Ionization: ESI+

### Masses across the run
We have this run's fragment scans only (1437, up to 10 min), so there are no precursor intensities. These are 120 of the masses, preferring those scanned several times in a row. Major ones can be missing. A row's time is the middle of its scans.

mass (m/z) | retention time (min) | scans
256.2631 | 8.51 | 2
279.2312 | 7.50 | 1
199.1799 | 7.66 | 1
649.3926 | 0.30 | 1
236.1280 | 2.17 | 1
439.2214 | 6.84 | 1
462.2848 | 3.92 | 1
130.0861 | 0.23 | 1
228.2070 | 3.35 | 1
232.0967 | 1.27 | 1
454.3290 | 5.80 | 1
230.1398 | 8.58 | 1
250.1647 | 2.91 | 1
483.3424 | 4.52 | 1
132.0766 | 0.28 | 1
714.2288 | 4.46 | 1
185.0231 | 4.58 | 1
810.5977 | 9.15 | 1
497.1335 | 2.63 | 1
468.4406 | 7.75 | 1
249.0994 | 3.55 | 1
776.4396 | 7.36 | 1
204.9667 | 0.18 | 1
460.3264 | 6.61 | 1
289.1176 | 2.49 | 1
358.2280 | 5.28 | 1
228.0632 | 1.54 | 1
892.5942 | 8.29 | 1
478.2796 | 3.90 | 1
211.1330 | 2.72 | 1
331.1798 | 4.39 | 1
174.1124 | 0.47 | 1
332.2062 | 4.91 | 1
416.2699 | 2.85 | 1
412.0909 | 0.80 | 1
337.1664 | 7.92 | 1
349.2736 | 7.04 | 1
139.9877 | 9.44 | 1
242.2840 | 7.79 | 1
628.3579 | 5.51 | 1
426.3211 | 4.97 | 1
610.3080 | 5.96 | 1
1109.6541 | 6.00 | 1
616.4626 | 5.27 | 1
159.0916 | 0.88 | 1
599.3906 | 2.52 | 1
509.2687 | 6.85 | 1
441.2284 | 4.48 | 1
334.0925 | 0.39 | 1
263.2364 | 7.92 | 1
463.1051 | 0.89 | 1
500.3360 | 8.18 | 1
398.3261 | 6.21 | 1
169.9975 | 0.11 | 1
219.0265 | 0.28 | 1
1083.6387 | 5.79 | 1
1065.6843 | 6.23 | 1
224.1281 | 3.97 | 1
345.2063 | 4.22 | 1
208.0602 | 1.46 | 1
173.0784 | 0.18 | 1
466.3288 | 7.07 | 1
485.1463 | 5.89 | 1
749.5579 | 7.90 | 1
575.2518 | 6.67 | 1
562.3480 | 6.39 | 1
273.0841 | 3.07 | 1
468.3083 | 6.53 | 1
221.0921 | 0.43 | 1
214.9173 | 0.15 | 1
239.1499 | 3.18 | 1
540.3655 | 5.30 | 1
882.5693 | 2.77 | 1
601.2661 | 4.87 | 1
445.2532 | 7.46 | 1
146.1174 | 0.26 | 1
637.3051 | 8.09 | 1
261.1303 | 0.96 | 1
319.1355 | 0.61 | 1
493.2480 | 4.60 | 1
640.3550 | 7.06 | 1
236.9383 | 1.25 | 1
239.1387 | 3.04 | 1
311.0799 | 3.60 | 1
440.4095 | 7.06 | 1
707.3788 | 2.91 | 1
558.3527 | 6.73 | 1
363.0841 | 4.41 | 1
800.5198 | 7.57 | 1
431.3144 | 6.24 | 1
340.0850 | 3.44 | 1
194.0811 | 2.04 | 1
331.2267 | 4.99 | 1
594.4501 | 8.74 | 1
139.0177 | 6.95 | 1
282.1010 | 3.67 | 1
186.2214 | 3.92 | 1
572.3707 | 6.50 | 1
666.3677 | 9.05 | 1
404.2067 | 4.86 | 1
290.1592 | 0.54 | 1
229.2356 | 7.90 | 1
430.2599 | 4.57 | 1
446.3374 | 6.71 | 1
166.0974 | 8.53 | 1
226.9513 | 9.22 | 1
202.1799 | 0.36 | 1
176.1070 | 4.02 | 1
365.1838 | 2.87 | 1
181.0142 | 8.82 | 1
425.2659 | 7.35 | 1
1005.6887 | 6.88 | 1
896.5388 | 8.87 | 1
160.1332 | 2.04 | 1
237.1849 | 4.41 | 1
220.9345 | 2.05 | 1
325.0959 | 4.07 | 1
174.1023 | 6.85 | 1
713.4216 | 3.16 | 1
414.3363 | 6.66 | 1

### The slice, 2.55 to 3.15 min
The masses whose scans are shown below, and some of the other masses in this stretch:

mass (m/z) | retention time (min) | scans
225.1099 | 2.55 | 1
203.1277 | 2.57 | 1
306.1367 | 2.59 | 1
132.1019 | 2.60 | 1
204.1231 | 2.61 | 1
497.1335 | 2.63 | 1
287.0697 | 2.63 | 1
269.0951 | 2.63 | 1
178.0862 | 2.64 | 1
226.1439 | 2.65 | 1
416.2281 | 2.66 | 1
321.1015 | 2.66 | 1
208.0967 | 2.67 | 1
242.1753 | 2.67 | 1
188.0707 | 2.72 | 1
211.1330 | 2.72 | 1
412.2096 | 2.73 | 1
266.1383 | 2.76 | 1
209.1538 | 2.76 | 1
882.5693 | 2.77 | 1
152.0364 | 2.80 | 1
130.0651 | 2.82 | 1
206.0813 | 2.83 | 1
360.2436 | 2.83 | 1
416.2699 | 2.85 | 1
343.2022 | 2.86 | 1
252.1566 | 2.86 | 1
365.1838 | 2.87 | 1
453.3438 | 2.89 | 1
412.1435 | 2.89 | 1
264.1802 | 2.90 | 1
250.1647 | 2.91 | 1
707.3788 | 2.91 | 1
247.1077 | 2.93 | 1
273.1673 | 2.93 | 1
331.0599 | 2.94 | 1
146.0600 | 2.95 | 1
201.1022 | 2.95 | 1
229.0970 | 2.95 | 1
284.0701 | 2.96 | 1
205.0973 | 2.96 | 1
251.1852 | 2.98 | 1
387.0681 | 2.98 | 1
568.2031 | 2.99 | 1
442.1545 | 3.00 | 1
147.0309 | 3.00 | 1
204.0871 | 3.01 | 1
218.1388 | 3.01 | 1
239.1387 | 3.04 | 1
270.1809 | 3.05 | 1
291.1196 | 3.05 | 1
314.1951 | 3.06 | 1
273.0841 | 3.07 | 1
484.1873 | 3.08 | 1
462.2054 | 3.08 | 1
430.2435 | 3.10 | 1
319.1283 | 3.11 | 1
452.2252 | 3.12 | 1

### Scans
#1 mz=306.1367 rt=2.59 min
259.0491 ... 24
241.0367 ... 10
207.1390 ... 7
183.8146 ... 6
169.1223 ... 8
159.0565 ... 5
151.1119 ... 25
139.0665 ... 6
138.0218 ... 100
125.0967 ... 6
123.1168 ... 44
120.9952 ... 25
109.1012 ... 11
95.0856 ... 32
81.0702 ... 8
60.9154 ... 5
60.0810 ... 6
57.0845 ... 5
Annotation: Composition C13H24NO5S+; not identified further.
Annotated peaks: 60.0810 C3H10N+; 81.0702 C6H9+; 95.0856 C7H11+; 109.1012 C8H13+; 120.9952 C3H5O3S+; 123.1168 C9H15+; 125.0967 C8H13O+; 138.0218 C3H8NO3S+; 151.1119 C10H15O+; 169.1223 C10H17O2+

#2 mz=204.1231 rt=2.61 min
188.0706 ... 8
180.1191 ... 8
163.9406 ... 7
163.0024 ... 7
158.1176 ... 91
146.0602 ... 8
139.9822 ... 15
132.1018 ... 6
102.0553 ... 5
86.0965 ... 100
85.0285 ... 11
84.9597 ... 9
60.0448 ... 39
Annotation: Composition C9H18NO4+; not identified further.
Annotated peaks: 60.0448 C2H6NO+; 85.0285 C4H5O2+; 86.0965 C5H12N+; 102.0553 C4H8NO2+; 132.1018 C6H14NO2+ (C3H4O2 lost); 158.1176 C8H16NO2+ (CH2O2 lost)

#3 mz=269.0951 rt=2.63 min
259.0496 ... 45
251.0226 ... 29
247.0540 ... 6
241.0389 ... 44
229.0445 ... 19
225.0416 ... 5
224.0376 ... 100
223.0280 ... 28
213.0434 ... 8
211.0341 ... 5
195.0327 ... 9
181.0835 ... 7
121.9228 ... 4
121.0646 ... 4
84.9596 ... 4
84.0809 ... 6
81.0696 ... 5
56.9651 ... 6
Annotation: Precursor loses C2H7N to 224.0376. Small ions: 84.0809 C5H10N+, 81.0696 C6H9+.

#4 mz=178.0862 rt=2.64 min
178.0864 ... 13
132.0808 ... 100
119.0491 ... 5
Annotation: Likely formula C10H11NO2 ([M+H]+, ion C10H12NO2+).
Possible structures for C10H11NO2 [M+H]+ (probability): 1,2,3,4-tetrahydroquinoline-2-carboxylic acid, O=C(O)C1CCc2ccccc2N1 0.44; 1,2,3,4-tetrahydroquinolin-2-yl formate, O=COC1CCc2ccccc2N1 0.04; something else 0.52
Annotated peaks: 119.0491 C8H7O+ (C2H5NO lost); 132.0808 C9H10N+ (CH2O2 lost); 178.0864 precursor

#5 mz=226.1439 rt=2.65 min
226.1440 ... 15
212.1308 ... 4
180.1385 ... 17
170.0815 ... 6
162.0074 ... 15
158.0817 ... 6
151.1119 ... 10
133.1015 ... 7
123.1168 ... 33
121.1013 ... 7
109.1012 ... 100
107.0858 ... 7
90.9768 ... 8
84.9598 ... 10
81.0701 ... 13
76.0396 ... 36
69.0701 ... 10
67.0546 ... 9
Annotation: Composition C12H20NO3+; not identified further.
Annotated peaks: 67.0546 C5H7+; 69.0701 C5H9+; 76.0396 C2H6NO2+; 81.0701 C6H9+; 107.0858 C8H11+; 109.1012 C8H13+; 121.1013 C9H13+; 123.1168 C9H15+; 133.1015 C10H13+ (C2H7NO3 lost); 151.1119 C10H15O+ (C2H5NO2 lost); 158.0817 C7H12NO3+ (C5H8 lost); 170.0815 C8H12NO3+ (C4H8 lost); 180.1385 C11H18NO+ (CH2O2 lost); 226.1440 precursor

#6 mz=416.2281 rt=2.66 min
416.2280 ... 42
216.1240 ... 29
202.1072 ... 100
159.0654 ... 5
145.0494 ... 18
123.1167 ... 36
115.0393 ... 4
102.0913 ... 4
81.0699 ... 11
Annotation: Likely formula C20H33NO8 ([M+H]+, ion C20H34NO8+).
Possible structures for C20H33NO8 [M+H]+ (probability): COC(=O)CCC(=O)OC1CC(C)(C)N(CCOC(=O)CCC(=O)O)C(C)(C)C1 (in silico) 0.21; something else 0.79
Annotated peaks: 81.0699 C6H9+; 102.0913 C5H12NO+; 115.0393 C5H7O3+; 123.1167 C9H15+; 145.0494 C6H9O4+; 159.0654 C7H11O4+; 202.1072 C9H16NO4+; 416.2280 precursor

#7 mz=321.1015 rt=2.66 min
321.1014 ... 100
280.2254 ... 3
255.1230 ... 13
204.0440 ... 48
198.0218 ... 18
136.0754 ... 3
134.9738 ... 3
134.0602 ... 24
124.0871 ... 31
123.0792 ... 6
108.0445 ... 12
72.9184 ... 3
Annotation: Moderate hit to N4-Acetylsulfamethazine, CC(O)=Nc1ccc(S(=O)(=O)Nc2nc(C)cc(C)n2)cc1; C14H16N4O3S as [M+H]+. The formula is firmer than the structure.
Annotated peaks: 123.0792 C6H9N3+•; 124.0871 C6H10N3+; 134.0602 C8H8NO+; 136.0754 C8H10NO+; 198.0218 C8H8NO3S+; 204.0440 C6H10N3O3S+; 255.1230 C14H15N4O+ (H2O2S lost); 321.1014 precursor

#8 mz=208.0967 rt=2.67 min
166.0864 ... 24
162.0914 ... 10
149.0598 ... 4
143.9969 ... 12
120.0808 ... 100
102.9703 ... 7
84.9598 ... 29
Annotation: N-acetylphenylalanine, C11H13NO3, [M+H]+, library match (level 2). SMILES CC(=O)NC(Cc1ccccc1)C(=O)O.
Annotated peaks: 120.0808 C8H10N+ phenylalanine immonium; 149.0598 C9H9O2+ from *C(Cc1ccccc1)C(=O)O; 162.0914 C10H12NO+ (CH2O2 lost); 166.0864 C9H12NO2+ (C2H2O lost)

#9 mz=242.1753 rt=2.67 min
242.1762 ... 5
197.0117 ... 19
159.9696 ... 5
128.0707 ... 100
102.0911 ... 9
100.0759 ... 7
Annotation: Composition C13H24NO3+; not identified further.
Annotated peaks: 100.0759 C5H10NO+; 102.0911 C5H12NO+; 128.0707 C6H10NO2+; 242.1762 precursor

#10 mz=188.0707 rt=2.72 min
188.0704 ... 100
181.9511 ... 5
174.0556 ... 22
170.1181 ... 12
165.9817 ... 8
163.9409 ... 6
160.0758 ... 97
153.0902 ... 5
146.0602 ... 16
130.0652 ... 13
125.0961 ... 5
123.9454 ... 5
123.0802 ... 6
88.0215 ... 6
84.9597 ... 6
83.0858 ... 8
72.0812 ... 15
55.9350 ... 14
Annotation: Composition C11H10NO2+; not identified further.
Annotated peaks: 130.0652 C9H8N+ (C2H2O2 lost); 146.0602 C9H8NO+ (C2H2O lost); 160.0758 C10H10NO+ (CO lost); 174.0556 C10H8NO2+ (CH2 lost); 188.0704 precursor

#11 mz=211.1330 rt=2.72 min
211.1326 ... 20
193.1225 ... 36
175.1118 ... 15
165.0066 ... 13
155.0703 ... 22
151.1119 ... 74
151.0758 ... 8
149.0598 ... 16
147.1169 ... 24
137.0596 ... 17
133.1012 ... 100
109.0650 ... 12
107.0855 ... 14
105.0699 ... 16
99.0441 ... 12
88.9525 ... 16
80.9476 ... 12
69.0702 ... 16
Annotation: C12H18O3, [M+H]+: Jasmonic acid or an isomer (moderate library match). CCC=CCC1C(=O)CCC1CC(=O)O.
Annotated peaks: 69.0702 C5H9+; 105.0699 C8H9+; 107.0855 C8H11+; 109.0650 C7H9O+; 133.1012 C10H13+ (C2H6O3 lost); 137.0596 C8H9O2+ (C4H10O lost); 147.1169 C11H15+ (CH2O2 + H2O lost); 151.0758 C9H11O2+ (C3H8O lost); 151.1119 C10H15O+ (C2H4O2 lost); 155.0703 C8H11O3+ (C4H8 lost); 175.1118 C12H15O+ (2 H2O lost); 193.1225 C12H17O2+ (H2O lost); 211.1326 precursor

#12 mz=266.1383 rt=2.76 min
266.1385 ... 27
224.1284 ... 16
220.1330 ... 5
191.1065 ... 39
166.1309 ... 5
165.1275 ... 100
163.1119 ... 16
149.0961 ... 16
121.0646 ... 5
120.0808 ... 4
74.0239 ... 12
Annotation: Tentative composition C14H20NO4+. This ion alone may not settle the call.
Annotated peaks: 74.0239 C2H4NO2+; 120.0808 C8H10N+; 121.0646 C8H9O+; 149.0961 C10H13O+; 163.1119 C11H15O+; 165.1275 C11H17O+; 191.1065 C12H15O2+ (C2H5NO2 lost); 220.1330 C13H18NO2+ (CH2O2 lost); 224.1284 C12H18NO3+ (C2H2O lost); 266.1385 precursor

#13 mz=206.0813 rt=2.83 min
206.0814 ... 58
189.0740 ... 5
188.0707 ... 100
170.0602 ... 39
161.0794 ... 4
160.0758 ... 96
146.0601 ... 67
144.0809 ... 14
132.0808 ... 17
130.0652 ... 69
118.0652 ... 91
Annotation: Neutral formula C11H11NO3 ([M+H]+); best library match Indolelactic acid, SMILES O=C(O)C(O)Cc1c[nH]c2ccccc12.
Annotated peaks: 118.0652 C8H8N+ from *c1c[nH]c2ccccc12; 130.0652 C9H8N+ indolylmethyl (quinolinium); 132.0808 C9H10N+ from *Cc1c[nH]c2ccccc12; 144.0809 C10H10N+ (CH2O3 lost); 146.0601 C9H8NO+ (C2H4O2 lost); 160.0758 C10H10NO+ (CH2O2 lost); 170.0602 C11H8NO+ (2 H2O lost); 188.0707 C11H10NO2+ (H2O lost); 206.0814 precursor

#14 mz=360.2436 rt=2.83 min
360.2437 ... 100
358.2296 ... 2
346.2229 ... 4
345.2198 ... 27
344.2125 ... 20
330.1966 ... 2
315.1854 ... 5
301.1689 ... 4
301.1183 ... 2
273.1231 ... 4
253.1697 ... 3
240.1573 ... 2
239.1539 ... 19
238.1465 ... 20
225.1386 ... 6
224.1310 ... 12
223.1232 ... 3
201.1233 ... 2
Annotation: Likely 4-{bis[4-(dimethylamino)phenyl]methyl}-N-methylaniline, CNc1ccc(C(c2ccc(N(C)C)cc2)c2ccc(N(C)C)cc2)cc1 (C24H29N3, [M+H]+).
Possible structures for C24H29N3 [M+H]+ (probability): 4-{bis[4-(dimethylamino)phenyl]methyl}-N-methylaniline, CNc1ccc(C(c2ccc(N(C)C)cc2)c2ccc(N(C)C)cc2)cc1 0.72; something else 0.28
Annotated peaks: 223.1232 C15H15N2+; 224.1310 C15H16N2+•; 225.1386 C15H17N2+; 238.1465 C16H18N2+•; 239.1539 C16H19N2+ from *C(c1ccc(NC)cc1)c1ccc(N(C)C)cc1; 253.1697 C17H21N2+ from *C(c1ccc(N(C)C)cc1)c1ccc(N(C)C)cc1; 301.1689 C21H21N2+ (C3H9N lost); 315.1854 C22H23N2+ (C2H7N lost); 330.1966 C22H24N3+ (C2H6 lost); 344.2125 C23H26N3+ (CH4 lost); 345.2198 C23H27N3+•; 360.2437 precursor

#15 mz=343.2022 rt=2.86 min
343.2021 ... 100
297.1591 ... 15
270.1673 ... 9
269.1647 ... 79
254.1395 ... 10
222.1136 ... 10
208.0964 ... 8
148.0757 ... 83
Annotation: Candidate ion formulas, none certain: C20H27N2O3+ 0.30.

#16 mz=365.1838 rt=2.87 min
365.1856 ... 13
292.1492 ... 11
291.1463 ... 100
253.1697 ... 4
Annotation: Tentative composition C20H26N2NaO3+.
Annotated peaks: 253.1697 C17H21N2+; 291.1463 C17H20N2NaO+ (C3H6O2 lost); 365.1856 precursor

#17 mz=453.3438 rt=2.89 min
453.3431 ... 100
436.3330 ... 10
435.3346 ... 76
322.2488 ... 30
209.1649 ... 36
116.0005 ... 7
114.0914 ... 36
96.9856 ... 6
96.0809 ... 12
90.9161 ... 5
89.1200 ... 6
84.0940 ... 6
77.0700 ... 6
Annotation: Composition C24H45N4O4+; not identified further. Class: Lactams.
Annotated peaks: 77.0700 C2H9N2O+; 96.0809 C6H10N+; 114.0914 C6H12NO+; 209.1649 C12H21N2O+; 322.2488 C18H32N3O2+; 435.3346 C24H43N4O3+ (H2O lost); 453.3431 precursor

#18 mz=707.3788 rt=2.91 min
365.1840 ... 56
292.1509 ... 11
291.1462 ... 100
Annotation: Tentative composition C42H51N4O6+.
Annotated peaks: 365.1840 C19H27NO6+•

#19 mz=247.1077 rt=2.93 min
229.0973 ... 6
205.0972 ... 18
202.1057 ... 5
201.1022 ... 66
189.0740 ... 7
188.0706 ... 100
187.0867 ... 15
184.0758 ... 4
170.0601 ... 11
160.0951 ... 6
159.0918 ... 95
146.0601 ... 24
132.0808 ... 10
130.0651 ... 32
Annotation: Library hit: N-Acetyltryptophan; C13H14N2O3; [M+H]+; CC(=O)NC(Cc1c[nH]c2ccccc12)C(=O)O.
Annotated peaks: 130.0651 C9H8N+ indolylmethyl (quinolinium); 132.0808 C9H10N+ from *Cc1c[nH]c2ccccc12; 146.0601 C9H8NO+; 159.0918 C10H11N2+ tryptophan immonium; 170.0601 C11H8NO+ (C2H7NO2 lost); 184.0758 C12H10NO+ (CH5NO2 lost); 187.0867 C11H11N2O+ (C2H4O2 lost); 188.0706 C11H10NO2+ from *C(Cc1c[nH]c2ccccc12)C(=O)O; 201.1022 C12H13N2O+ (CH2O2 lost); 205.0972 C11H13N2O2+ (C2H2O lost); 229.0973 C13H13N2O2+ (H2O lost)

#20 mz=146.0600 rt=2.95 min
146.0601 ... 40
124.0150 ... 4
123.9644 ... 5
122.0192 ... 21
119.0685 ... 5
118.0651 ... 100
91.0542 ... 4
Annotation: Composition C9H8NO+; not identified further. Possibly formed in the source.
Annotated peaks: 91.0542 C7H7+ (C2HNO lost); 118.0651 C8H8N+ (CO lost); 146.0601 precursor

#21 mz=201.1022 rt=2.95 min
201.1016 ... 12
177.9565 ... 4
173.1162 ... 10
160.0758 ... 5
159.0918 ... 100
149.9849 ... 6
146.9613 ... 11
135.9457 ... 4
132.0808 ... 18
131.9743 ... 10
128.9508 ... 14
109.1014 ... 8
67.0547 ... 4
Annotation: Composition C12H13N2O+; not identified further. Possibly formed in the source.
Annotated peaks: 67.0547 C5H7+; 132.0808 C9H10N+ (C3H3NO lost); 159.0918 C10H11N2+ (C2H2O lost); 160.0758 C10H10NO+ (C2H3N lost); 201.1016 precursor

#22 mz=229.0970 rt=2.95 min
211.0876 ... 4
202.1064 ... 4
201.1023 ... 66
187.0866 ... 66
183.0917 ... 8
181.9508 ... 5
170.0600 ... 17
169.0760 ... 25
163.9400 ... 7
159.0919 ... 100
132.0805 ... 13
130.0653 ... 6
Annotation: Comes out with scan 19, and the two masses fit one molecule, C13H14N2O3, as [M+H]+ there and [M+H-H2O]+ here. That would make the ion C13H13N2O2+.
Annotated peaks: 130.0653 C9H8N+ (C4H5NO2 lost); 132.0805 C9H10N+ (C4H3NO2 lost); 159.0919 C10H11N2+ (C3H2O2 lost); 169.0760 C11H9N2+ (C2H4O2 lost); 170.0600 C11H8NO+ (C2H5NO lost); 183.0917 C12H11N2+ (CH2O2 lost); 187.0866 C11H11N2O+ (C2H2O lost); 201.1023 C12H13N2O+ (CO lost)

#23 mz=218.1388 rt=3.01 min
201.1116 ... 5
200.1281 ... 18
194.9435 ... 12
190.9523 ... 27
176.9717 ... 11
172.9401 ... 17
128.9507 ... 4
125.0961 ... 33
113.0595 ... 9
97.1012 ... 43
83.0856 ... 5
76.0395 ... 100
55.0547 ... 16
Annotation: Composition C10H20NO4+; not identified further. Class: Carboxylic acids and derivatives.
Annotated peaks: 55.0547 C4H7+; 76.0395 C2H6NO2+; 83.0856 C6H11+; 97.1012 C7H13+; 113.0595 C6H9O2+; 125.0961 C8H13O+ (C2H7NO3 lost); 200.1281 C10H18NO3+ (H2O lost); 201.1116 C10H17O4+ (NH3 lost)

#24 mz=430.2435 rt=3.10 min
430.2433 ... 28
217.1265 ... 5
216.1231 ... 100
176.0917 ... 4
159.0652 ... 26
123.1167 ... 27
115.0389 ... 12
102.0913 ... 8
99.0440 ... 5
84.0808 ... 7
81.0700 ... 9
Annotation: Composition C21H36NO8+; not identified further. Class: Carboxylic acids and derivatives.
Annotated peaks: 81.0700 C6H9+; 84.0808 C5H10N+; 99.0440 C5H7O2+; 102.0913 C5H12NO+; 115.0389 C5H7O3+; 123.1167 C9H15+; 159.0652 C7H11O4+; 176.0917 C7H14NO4+; 216.1231 C10H18NO4+; 430.2433 precursor

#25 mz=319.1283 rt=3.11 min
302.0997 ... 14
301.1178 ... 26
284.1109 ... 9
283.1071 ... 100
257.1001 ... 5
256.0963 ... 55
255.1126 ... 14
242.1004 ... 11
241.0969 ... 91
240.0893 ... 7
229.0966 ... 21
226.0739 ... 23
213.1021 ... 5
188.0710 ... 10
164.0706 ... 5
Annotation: Likely formula C16H18N2O5 ([M+H]+, ion C16H19N2O5+).
Possible structures for C16H18N2O5 [M+H]+ (probability): C=CC1=C(C)C(=O)NC1(O)C=C1NC(=O)C(CCC(=O)O)=C1C 0.19; C=CC1=C(C)C(=O)NC1=CC1(O)NC(=O)C(CCC(=O)O)=C1C 0.08; C=CC1=C(C)C(O)(C=C2NC(=O)C(CCC(=O)O)=C2C)NC1=O 0.06; something else 0.67
Annotated peaks: 164.0706 C9H10NO2+; 188.0710 C11H10NO2+; 213.1021 C13H13N2O+; 226.0739 C13H10N2O2+•; 229.0966 C13H13N2O2+ (C3H6O3 lost); 241.0969 C14H13N2O2+ (C2H6O3 lost); 255.1126 C15H15N2O2+ (CH2O2 + H2O lost); 256.0963 C15H14NO3+ (CH5NO2 lost); 283.1071 C16H15N2O3+ (2 H2O lost); 301.1178 C16H17N2O4+ (H2O lost)

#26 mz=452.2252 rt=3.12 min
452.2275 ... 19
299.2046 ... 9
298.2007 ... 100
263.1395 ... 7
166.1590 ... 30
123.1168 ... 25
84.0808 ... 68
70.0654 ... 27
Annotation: Tentatively COC(=O)CCC(=O)OCCN1C(C)(C)CC(OC(=O)CCC(=O)OC)CC1(C)C (C21H35NO8, [M+Na]+).
Possible structures for C21H35NO8 [M+Na]+ (probability): COC(=O)CCC(=O)OCCN1C(C)(C)CC(OC(=O)CCC(=O)OC)CC1(C)C 0.51; something else 0.49
Annotated peaks: 70.0654 C4H8N+; 84.0808 C5H10N+; 123.1168 C9H15+; 166.1590 C11H20N+; 298.2007 C16H28NO4+; 452.2275 precursor

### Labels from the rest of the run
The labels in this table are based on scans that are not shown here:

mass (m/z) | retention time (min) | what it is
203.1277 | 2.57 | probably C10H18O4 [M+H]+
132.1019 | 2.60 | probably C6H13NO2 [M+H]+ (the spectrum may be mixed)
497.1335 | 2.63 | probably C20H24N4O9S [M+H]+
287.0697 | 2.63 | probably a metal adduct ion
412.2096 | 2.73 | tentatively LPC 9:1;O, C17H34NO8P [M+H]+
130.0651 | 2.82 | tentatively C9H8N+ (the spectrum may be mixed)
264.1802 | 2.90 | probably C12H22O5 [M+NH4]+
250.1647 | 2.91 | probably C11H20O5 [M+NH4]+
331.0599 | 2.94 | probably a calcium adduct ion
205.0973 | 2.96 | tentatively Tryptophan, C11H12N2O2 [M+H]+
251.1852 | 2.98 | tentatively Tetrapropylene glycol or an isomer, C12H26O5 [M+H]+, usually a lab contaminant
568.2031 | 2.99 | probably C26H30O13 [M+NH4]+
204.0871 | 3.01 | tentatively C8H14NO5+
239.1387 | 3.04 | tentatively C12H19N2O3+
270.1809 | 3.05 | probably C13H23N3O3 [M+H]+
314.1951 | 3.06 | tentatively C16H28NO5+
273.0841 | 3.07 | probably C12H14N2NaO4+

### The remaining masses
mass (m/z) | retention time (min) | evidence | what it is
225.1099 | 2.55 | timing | probably [M+Na]+ of the molecule that gives 203.1277 (C10H18O4)
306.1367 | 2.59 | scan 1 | C13H24NO5S+
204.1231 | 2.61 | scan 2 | C9H18NO4+
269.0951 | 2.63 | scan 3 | unknown
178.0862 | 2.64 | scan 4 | probably C10H11NO2 [M+H]+
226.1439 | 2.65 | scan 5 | C12H20NO3+
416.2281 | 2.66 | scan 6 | probably C20H33NO8 [M+H]+
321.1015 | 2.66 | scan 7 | tentatively N4-Acetylsulfamethazine or an isomer, C14H16N4O3S [M+H]+
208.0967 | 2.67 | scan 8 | putatively N-acetylphenylalanine, C11H13NO3 [M+H]+
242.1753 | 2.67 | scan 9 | C13H24NO3+
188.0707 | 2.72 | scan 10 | C11H10NO2+
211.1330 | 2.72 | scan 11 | tentatively Jasmonic acid or an isomer, C12H18O3 [M+H]+
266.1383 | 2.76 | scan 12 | tentatively C14H20NO4+
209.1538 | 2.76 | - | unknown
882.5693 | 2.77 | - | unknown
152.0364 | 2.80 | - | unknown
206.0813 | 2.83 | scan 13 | putatively Indolelactic acid, C11H11NO3 [M+H]+
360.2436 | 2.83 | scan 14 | likely 4-{bis[4-(dimethylamino)phenyl]methyl}-N-methylaniline, C24H29N3 [M+H]+, usually a lab contaminant
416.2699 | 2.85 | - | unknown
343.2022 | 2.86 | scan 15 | unknown
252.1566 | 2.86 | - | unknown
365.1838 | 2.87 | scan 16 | tentatively C20H26N2NaO3+
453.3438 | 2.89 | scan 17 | C24H45N4O4+
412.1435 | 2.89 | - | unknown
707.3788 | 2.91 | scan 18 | tentatively C42H51N4O6+
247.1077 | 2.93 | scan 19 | putatively N-Acetyltryptophan, C13H14N2O3 [M+H]+
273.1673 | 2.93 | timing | probably [M+Na]+ of the molecule that gives 251.1852 (tentatively Tetrapropylene glycol or an isomer), usually a lab contaminant
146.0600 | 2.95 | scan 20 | C9H8NO+
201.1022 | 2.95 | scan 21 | C12H13N2O+
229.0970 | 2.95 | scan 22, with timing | probably [M+H-H2O]+ of the molecule that gives 247.1077 (putatively N-Acetyltryptophan)
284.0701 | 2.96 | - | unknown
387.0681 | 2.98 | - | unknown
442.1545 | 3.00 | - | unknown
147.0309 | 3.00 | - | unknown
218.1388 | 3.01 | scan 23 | C10H20NO4+
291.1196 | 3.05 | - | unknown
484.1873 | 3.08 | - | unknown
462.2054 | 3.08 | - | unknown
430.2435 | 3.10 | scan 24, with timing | probably [M+H]+ of the molecule that gives 452.2252 (C21H35NO8), usually a lab contaminant
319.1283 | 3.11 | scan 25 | probably C16H18N2O5 [M+H]+
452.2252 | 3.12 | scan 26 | tentatively COC(=O)CCC(=O)OCCN1C(C)(C)CC(OC(=O)CCC(=O)OC)CC1(C)C, C21H35NO8 [M+Na]+, usually a lab contaminant

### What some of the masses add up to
- At 2.57 min, 2 masses probably come from one molecule, C10H18O4: 203.1277 [M+H]+ and 225.1099 [M+Na]+.
- At 2.93 min, 2 masses probably come from one molecule, putatively N-Acetyltryptophan (C13H14N2O3): 247.1077 [M+H]+ and 229.0970 [M+H-H2O]+.
- At 2.98 min, 2 masses probably come from one molecule, tentatively Tetrapropylene glycol or an isomer (C12H26O5), usually a lab contaminant: 251.1852 [M+H]+ and 273.1673 [M+Na]+.
- At 3.12 min, 2 masses probably come from one molecule, tentatively COC(=O)CCC(=O)OCCN1C(C)(C)CC(OC(=O)CCC(=O)OC)CC1(C)C (C21H35NO8), usually a lab contaminant: 452.2252 [M+Na]+ and 430.2435 [M+H]+.